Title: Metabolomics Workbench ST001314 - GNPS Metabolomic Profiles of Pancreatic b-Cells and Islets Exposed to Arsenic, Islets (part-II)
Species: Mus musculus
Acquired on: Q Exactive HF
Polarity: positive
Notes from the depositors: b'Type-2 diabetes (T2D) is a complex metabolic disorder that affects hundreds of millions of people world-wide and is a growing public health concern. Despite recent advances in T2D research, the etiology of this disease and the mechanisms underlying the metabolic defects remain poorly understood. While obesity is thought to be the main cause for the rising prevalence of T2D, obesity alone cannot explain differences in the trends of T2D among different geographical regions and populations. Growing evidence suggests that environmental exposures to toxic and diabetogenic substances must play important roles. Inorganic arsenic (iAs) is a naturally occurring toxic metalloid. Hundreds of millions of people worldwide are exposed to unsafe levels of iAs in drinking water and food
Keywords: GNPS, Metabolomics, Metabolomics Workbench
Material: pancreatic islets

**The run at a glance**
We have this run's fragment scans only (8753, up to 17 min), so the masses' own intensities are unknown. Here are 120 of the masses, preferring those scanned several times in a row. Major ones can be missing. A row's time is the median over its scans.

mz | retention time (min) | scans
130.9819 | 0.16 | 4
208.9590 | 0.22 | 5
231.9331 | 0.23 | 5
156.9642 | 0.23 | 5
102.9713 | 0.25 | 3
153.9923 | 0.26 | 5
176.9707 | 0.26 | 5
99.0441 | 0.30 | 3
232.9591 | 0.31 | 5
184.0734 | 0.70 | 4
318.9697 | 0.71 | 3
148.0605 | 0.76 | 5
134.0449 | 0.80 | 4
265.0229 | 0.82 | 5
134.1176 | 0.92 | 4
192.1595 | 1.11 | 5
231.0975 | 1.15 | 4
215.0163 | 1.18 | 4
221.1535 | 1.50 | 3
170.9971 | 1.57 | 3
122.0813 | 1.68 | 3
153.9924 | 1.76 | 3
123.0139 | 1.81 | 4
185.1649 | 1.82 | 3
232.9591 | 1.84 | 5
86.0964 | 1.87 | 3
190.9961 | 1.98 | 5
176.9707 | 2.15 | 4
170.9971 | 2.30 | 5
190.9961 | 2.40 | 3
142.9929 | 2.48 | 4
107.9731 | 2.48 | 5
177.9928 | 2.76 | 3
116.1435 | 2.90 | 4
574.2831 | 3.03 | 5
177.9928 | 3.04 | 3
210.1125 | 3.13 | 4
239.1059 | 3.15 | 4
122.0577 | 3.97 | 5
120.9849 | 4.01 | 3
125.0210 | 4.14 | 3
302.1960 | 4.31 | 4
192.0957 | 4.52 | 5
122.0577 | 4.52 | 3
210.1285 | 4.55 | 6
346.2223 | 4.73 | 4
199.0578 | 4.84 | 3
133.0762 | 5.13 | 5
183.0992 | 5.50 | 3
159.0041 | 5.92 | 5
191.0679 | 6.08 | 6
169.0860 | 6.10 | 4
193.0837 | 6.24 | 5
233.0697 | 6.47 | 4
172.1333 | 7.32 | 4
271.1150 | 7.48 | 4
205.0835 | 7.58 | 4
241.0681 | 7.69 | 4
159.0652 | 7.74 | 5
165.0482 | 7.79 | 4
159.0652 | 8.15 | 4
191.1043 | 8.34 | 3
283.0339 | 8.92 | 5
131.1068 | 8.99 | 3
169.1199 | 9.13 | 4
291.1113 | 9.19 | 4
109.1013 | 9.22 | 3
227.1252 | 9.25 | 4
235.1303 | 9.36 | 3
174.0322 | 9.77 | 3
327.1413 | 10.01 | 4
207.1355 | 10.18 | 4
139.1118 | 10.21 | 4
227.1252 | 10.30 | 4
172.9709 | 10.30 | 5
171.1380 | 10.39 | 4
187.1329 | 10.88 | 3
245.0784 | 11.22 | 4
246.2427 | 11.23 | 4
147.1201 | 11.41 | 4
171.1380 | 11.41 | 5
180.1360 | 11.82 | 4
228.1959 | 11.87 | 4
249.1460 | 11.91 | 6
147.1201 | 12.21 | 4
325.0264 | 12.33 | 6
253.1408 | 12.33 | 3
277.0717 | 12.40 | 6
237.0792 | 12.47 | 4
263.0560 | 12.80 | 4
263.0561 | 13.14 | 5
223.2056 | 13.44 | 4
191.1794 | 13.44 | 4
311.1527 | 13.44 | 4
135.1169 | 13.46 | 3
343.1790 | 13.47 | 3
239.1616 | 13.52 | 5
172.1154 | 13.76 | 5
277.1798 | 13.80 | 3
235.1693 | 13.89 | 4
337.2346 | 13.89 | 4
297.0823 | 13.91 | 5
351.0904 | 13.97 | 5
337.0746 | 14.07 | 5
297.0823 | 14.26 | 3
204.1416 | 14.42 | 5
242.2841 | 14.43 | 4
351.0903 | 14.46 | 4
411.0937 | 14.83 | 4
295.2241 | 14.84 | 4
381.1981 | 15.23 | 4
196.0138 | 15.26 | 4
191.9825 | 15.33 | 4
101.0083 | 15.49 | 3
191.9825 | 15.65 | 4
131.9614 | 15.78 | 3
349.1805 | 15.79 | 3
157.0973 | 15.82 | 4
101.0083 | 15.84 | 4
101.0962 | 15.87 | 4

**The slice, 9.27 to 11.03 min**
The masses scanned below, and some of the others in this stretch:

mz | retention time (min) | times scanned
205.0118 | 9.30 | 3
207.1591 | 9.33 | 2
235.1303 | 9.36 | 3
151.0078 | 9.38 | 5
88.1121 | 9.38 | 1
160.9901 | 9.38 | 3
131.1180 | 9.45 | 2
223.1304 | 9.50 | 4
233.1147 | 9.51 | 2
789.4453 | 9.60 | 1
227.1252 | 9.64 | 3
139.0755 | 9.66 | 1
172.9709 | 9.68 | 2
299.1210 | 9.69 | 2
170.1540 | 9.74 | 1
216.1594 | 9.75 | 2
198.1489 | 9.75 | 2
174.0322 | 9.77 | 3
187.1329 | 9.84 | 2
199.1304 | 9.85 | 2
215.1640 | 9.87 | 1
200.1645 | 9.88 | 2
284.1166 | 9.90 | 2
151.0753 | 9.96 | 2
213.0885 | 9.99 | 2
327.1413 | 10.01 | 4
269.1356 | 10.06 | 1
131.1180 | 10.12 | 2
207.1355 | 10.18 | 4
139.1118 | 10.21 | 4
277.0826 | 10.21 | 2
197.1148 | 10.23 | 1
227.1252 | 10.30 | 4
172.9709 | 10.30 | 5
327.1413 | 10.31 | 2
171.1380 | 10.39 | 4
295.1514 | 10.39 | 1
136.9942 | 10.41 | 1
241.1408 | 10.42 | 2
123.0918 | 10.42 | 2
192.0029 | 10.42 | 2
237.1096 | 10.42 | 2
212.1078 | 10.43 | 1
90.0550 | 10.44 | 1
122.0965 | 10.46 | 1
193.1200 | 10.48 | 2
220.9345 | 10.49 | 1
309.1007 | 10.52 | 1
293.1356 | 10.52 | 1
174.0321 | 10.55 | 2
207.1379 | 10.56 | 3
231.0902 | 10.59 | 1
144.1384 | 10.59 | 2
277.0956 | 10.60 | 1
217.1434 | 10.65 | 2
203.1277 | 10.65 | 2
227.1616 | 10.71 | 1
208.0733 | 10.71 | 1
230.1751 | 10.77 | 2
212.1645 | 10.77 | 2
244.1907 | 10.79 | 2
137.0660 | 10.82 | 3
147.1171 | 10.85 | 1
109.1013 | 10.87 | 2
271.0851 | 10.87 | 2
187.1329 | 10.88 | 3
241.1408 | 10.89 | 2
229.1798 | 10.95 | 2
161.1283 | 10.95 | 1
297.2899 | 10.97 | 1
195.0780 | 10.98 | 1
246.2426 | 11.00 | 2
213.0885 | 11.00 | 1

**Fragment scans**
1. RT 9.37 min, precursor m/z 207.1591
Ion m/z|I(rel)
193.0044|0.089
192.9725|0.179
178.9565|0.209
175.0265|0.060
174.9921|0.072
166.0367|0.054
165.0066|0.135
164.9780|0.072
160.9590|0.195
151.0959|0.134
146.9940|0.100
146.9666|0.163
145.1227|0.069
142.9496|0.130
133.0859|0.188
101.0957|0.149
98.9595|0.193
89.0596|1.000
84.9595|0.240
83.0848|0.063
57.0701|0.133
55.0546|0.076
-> Likely Triethylene glycol monobutyl ether, CCCCOCCOCCOCCO or a close isomer (C10H22O4, [M+H]+). Estimated probability 0.79. Likely class: Organooxygen compounds.
Peak formulas, by exact mass:
151.0959 C6H15O4+
145.1227 C8H17O2+
133.0859 C6H13O3+
101.0957 C6H13O+
89.0596 C4H9O2+
83.0848 C6H11+
57.0701 C4H9+
55.0546 C4H7+
Ranked candidates for C10H22O4 [M+H]+:
0.48 Triethylene glycol monobutyl ether, CCCCOCCOCCOCCO
0.52 none of these

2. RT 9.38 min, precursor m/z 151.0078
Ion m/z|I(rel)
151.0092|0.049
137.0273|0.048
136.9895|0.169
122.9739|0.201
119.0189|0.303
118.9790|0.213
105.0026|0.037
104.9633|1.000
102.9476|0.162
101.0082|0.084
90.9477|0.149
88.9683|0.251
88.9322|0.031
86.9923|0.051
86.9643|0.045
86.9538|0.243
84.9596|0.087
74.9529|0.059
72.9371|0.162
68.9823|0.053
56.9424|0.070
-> Likely inorganic or metal-containing ion. Estimated probability 0.80.

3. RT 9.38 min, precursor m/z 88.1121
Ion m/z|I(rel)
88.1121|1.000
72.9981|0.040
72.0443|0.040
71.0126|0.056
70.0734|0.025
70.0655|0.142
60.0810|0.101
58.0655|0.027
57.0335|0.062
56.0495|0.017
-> Likely formula C5H13N ([M+H]+, ion C5H14N+).

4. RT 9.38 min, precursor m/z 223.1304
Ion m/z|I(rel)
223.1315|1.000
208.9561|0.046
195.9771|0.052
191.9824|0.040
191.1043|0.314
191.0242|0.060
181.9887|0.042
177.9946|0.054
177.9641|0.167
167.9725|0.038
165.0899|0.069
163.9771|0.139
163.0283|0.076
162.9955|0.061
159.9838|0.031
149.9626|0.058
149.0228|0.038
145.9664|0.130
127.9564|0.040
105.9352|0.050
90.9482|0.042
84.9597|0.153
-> Ion formula probably C11H20NaO3+. This scan alone may not settle the call.

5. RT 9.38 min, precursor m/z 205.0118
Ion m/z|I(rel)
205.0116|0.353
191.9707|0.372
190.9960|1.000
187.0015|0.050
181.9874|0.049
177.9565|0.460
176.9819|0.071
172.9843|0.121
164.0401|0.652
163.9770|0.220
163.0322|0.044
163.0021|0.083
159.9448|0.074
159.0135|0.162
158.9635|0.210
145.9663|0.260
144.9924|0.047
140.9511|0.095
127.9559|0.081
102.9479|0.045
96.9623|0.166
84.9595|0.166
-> Likely inorganic or metal-containing ion. Estimated probability 0.80.

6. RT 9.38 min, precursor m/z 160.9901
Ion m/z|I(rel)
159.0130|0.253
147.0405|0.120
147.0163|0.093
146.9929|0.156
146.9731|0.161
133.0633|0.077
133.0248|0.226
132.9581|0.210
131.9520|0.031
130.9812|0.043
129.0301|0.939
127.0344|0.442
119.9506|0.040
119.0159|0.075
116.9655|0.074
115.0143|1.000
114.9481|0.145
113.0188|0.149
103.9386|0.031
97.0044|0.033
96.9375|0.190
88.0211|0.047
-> Reads as magnesium adduct ion (MgC7H5OS+). Estimated probability 0.63.

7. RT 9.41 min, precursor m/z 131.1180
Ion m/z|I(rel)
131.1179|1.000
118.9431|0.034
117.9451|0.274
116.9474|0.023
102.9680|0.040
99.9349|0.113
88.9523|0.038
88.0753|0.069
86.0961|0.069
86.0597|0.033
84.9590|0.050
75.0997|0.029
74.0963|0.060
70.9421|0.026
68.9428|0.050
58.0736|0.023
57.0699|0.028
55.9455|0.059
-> Ion formula probably C6H15N2O+.

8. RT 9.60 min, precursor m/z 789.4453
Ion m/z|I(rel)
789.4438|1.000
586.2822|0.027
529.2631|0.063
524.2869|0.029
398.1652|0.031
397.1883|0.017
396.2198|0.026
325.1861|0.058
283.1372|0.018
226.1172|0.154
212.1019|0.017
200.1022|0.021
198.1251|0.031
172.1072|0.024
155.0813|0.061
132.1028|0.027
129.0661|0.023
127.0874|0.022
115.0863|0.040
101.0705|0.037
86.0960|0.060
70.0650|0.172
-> Unknown.

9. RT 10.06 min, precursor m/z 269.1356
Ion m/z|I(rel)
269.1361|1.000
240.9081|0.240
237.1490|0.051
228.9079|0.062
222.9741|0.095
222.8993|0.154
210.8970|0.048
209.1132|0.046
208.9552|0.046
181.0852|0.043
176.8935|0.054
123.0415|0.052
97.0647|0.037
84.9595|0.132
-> Precursor loses C2H4O2 to 209.1132.

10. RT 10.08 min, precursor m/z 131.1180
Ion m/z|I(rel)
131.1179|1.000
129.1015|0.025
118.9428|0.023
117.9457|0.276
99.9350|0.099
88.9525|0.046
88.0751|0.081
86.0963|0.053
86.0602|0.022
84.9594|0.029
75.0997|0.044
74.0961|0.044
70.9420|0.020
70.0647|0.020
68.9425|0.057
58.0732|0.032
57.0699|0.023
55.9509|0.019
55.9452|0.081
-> Ion formula probably C6H15N2O+.

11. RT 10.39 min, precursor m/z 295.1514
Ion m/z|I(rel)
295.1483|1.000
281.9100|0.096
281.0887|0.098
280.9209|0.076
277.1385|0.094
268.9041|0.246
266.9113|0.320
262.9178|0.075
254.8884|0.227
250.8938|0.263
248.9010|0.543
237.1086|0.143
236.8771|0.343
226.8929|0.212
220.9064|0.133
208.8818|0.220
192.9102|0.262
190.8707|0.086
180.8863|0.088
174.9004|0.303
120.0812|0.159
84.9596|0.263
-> Likely inorganic or metal-containing ion. This scan alone may not settle the call. Estimated probability 0.78.

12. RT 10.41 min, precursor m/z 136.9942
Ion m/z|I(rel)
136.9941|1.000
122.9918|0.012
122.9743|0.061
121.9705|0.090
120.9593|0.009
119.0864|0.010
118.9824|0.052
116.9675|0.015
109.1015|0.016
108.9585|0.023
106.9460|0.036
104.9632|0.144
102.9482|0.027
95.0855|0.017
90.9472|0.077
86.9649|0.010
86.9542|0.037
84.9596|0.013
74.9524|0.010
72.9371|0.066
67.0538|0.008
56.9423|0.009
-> Likely inorganic or metal-containing ion. Estimated probability 0.80.

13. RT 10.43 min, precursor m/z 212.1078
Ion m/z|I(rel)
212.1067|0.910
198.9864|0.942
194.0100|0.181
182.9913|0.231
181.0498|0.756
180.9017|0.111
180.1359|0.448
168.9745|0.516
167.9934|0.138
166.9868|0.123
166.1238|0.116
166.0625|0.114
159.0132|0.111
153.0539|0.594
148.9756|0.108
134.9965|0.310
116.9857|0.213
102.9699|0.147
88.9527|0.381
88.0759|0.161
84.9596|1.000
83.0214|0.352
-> Unknown.

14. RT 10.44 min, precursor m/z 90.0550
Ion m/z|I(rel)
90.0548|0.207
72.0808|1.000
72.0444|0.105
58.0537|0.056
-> Likely formula C3H7NO2 ([M+H]+, ion C3H8NO2+).

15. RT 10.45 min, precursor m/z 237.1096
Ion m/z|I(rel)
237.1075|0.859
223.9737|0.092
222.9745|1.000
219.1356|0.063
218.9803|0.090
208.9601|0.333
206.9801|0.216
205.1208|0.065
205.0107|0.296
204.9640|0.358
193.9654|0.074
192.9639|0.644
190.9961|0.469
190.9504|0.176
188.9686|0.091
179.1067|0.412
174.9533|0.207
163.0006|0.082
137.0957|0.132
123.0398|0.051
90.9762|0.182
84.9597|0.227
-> Likely inorganic or metal-containing ion. Estimated probability 0.80.

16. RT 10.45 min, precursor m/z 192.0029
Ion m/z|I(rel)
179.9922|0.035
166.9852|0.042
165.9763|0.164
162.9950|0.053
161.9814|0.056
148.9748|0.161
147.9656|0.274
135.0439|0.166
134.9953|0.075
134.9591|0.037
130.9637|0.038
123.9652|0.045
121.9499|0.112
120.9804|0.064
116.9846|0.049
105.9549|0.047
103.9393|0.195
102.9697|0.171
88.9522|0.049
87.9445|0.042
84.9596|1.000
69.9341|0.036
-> Likely inorganic or metal-containing ion. Estimated probability 0.80.

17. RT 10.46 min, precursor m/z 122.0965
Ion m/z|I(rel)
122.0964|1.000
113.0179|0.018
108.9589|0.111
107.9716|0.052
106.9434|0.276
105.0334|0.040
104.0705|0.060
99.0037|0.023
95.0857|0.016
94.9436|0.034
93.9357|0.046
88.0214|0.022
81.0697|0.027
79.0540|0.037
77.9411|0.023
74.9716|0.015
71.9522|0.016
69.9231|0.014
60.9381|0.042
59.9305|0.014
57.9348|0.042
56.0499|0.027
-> Unassigned.

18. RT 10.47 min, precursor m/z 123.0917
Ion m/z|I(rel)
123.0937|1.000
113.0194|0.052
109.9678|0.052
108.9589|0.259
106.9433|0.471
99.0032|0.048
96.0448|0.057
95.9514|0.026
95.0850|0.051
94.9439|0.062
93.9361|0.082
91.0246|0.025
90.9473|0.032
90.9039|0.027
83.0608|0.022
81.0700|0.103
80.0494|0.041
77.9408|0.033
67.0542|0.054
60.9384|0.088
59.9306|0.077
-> Unassigned.

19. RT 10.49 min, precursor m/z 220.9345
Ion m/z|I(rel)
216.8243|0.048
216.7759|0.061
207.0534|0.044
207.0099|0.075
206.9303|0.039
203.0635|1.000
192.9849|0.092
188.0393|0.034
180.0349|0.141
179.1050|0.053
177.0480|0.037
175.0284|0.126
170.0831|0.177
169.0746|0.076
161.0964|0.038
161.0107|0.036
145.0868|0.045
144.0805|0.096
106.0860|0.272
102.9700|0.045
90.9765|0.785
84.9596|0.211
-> No annotation.

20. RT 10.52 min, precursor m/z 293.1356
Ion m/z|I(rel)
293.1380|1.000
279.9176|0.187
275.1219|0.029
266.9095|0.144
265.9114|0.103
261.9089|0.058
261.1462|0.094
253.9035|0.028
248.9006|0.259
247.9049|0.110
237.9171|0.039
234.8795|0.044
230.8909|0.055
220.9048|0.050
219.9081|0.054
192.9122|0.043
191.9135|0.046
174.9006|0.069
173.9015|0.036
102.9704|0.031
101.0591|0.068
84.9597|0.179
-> Likely inorganic or metal-containing ion. Estimated probability 0.80.

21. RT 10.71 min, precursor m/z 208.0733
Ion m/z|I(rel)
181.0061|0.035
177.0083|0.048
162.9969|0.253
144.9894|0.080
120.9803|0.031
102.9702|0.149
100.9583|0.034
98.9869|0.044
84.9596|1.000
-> Reads as calcium adduct ion (CaC6H15N3ONa+). Estimated probability 0.56.

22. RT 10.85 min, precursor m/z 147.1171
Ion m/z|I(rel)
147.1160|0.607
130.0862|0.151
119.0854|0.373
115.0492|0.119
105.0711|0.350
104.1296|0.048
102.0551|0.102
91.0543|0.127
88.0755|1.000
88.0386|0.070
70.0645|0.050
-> Composition C11H15+; not identified further. Possibly formed in the source.

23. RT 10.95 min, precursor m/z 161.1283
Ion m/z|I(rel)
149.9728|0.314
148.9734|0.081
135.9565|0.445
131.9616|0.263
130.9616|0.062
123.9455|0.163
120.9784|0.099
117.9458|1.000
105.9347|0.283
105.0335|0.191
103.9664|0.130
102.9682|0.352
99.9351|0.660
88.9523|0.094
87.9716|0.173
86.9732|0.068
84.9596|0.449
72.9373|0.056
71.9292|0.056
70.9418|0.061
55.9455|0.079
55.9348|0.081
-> Ion formula probably C7H17N2O2+. Much of the strong signal is not assigned to this ion.

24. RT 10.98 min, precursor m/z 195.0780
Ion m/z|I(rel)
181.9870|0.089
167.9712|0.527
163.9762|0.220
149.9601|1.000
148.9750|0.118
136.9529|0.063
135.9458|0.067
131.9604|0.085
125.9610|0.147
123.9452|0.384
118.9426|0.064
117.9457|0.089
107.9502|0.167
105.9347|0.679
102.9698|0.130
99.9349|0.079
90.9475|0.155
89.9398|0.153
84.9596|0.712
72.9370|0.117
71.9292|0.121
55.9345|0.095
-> Composition C9H16KO2+; not identified further. This ion alone may not settle the call. Much of the strong signal is not assigned to this ion.

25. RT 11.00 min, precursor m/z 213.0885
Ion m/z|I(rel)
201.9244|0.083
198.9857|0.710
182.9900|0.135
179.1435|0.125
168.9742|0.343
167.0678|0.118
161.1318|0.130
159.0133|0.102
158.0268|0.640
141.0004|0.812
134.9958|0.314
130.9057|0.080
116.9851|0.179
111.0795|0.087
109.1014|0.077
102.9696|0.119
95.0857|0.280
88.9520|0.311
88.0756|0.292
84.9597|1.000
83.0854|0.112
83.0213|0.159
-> Unassigned.

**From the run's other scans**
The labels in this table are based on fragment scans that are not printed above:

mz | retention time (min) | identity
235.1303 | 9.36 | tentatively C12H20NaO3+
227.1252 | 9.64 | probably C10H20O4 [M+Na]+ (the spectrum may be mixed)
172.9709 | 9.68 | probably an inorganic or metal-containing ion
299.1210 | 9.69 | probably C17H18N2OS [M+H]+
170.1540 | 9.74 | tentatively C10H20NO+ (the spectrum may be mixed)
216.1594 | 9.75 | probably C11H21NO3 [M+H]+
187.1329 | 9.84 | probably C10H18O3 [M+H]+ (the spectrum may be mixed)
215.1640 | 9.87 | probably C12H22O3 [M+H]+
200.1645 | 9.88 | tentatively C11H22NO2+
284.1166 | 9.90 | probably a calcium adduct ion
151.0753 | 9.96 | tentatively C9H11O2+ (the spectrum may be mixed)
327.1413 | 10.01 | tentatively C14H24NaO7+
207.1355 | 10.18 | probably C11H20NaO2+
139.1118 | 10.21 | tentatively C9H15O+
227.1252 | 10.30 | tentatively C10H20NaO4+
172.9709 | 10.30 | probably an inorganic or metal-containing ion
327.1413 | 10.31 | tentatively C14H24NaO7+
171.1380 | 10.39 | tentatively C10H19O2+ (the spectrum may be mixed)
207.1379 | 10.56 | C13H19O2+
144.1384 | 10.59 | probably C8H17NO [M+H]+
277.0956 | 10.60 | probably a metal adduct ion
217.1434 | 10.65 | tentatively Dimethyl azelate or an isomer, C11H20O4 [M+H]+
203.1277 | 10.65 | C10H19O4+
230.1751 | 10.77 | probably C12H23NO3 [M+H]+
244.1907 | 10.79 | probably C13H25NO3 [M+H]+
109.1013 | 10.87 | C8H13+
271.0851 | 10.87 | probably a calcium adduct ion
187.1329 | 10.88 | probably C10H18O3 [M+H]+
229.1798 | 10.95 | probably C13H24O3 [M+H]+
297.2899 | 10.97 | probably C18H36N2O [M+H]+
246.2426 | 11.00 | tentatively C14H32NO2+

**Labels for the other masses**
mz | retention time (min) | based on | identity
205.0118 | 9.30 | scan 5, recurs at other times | probably an inorganic or metal-containing ion (perhaps background, or a peak's tail)
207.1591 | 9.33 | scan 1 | likely Triethylene glycol monobutyl ether or an isomer, C10H22O4 [M+H]+, usually a lab contaminant
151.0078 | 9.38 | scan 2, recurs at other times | probably an inorganic or metal-containing ion (perhaps background, or a peak's tail)
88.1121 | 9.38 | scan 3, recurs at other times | probably C5H13N [M+H]+ (perhaps background, or a peak's tail)
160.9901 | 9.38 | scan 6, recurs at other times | probably a magnesium adduct ion (perhaps background, or a peak's tail)
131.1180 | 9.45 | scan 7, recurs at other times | tentatively C6H15N2O+ (perhaps background, or a peak's tail)
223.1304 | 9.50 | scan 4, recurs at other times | tentatively C11H20NaO3+ (perhaps background, or a peak's tail)
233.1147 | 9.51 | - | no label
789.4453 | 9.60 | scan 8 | no label
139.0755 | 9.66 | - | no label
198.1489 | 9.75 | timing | probably [M+H-H2O]+ of the molecule that gives 216.1594 (C11H21NO3)
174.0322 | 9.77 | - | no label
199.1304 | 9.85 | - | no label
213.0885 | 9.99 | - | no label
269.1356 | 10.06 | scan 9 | no label
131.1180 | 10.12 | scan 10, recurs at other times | tentatively C6H15N2O+ (perhaps background, or a peak's tail)
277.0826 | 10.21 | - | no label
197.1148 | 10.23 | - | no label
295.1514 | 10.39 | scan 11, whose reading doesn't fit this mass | no label
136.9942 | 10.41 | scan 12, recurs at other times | probably an inorganic or metal-containing ion (perhaps background, or a peak's tail)
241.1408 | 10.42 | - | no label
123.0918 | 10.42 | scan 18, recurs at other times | no label (perhaps background, or a peak's tail)
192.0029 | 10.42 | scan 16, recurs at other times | probably an inorganic or metal-containing ion (perhaps background, or a peak's tail)
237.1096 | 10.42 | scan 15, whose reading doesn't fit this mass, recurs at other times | no label (perhaps background, or a peak's tail)
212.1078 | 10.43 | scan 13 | no label
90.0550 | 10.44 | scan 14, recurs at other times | probably C3H7NO2 [M+H]+ (perhaps background, or a peak's tail)
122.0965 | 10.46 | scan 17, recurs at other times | no label (perhaps background, or a peak's tail)
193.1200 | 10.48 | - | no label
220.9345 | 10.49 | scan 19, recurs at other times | no label (perhaps background, or a peak's tail)
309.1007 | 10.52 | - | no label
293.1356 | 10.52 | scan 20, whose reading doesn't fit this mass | no label
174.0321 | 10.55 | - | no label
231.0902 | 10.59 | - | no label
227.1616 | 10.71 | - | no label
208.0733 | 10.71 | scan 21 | probably a calcium adduct ion
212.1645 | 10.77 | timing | probably [M+H-H2O]+ of the molecule that gives 230.1751 (C12H23NO3)
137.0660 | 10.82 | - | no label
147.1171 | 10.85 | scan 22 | probably C11H15+
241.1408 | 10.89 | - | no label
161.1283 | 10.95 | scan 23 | tentatively C7H17N2O2+ (the spectrum may be mixed)
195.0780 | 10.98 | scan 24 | probably C9H16KO2+ (the spectrum may be mixed)
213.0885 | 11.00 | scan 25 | no label

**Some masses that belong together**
- At 9.75 min, 2 masses probably come from one molecule, C11H21NO3: 216.1594 [M+H]+ and 198.1489 [M+H-H2O]+.
- At 10.77 min, 2 masses probably come from one molecule, C12H23NO3: 230.1751 [M+H]+ and 212.1645 [M+H-H2O]+.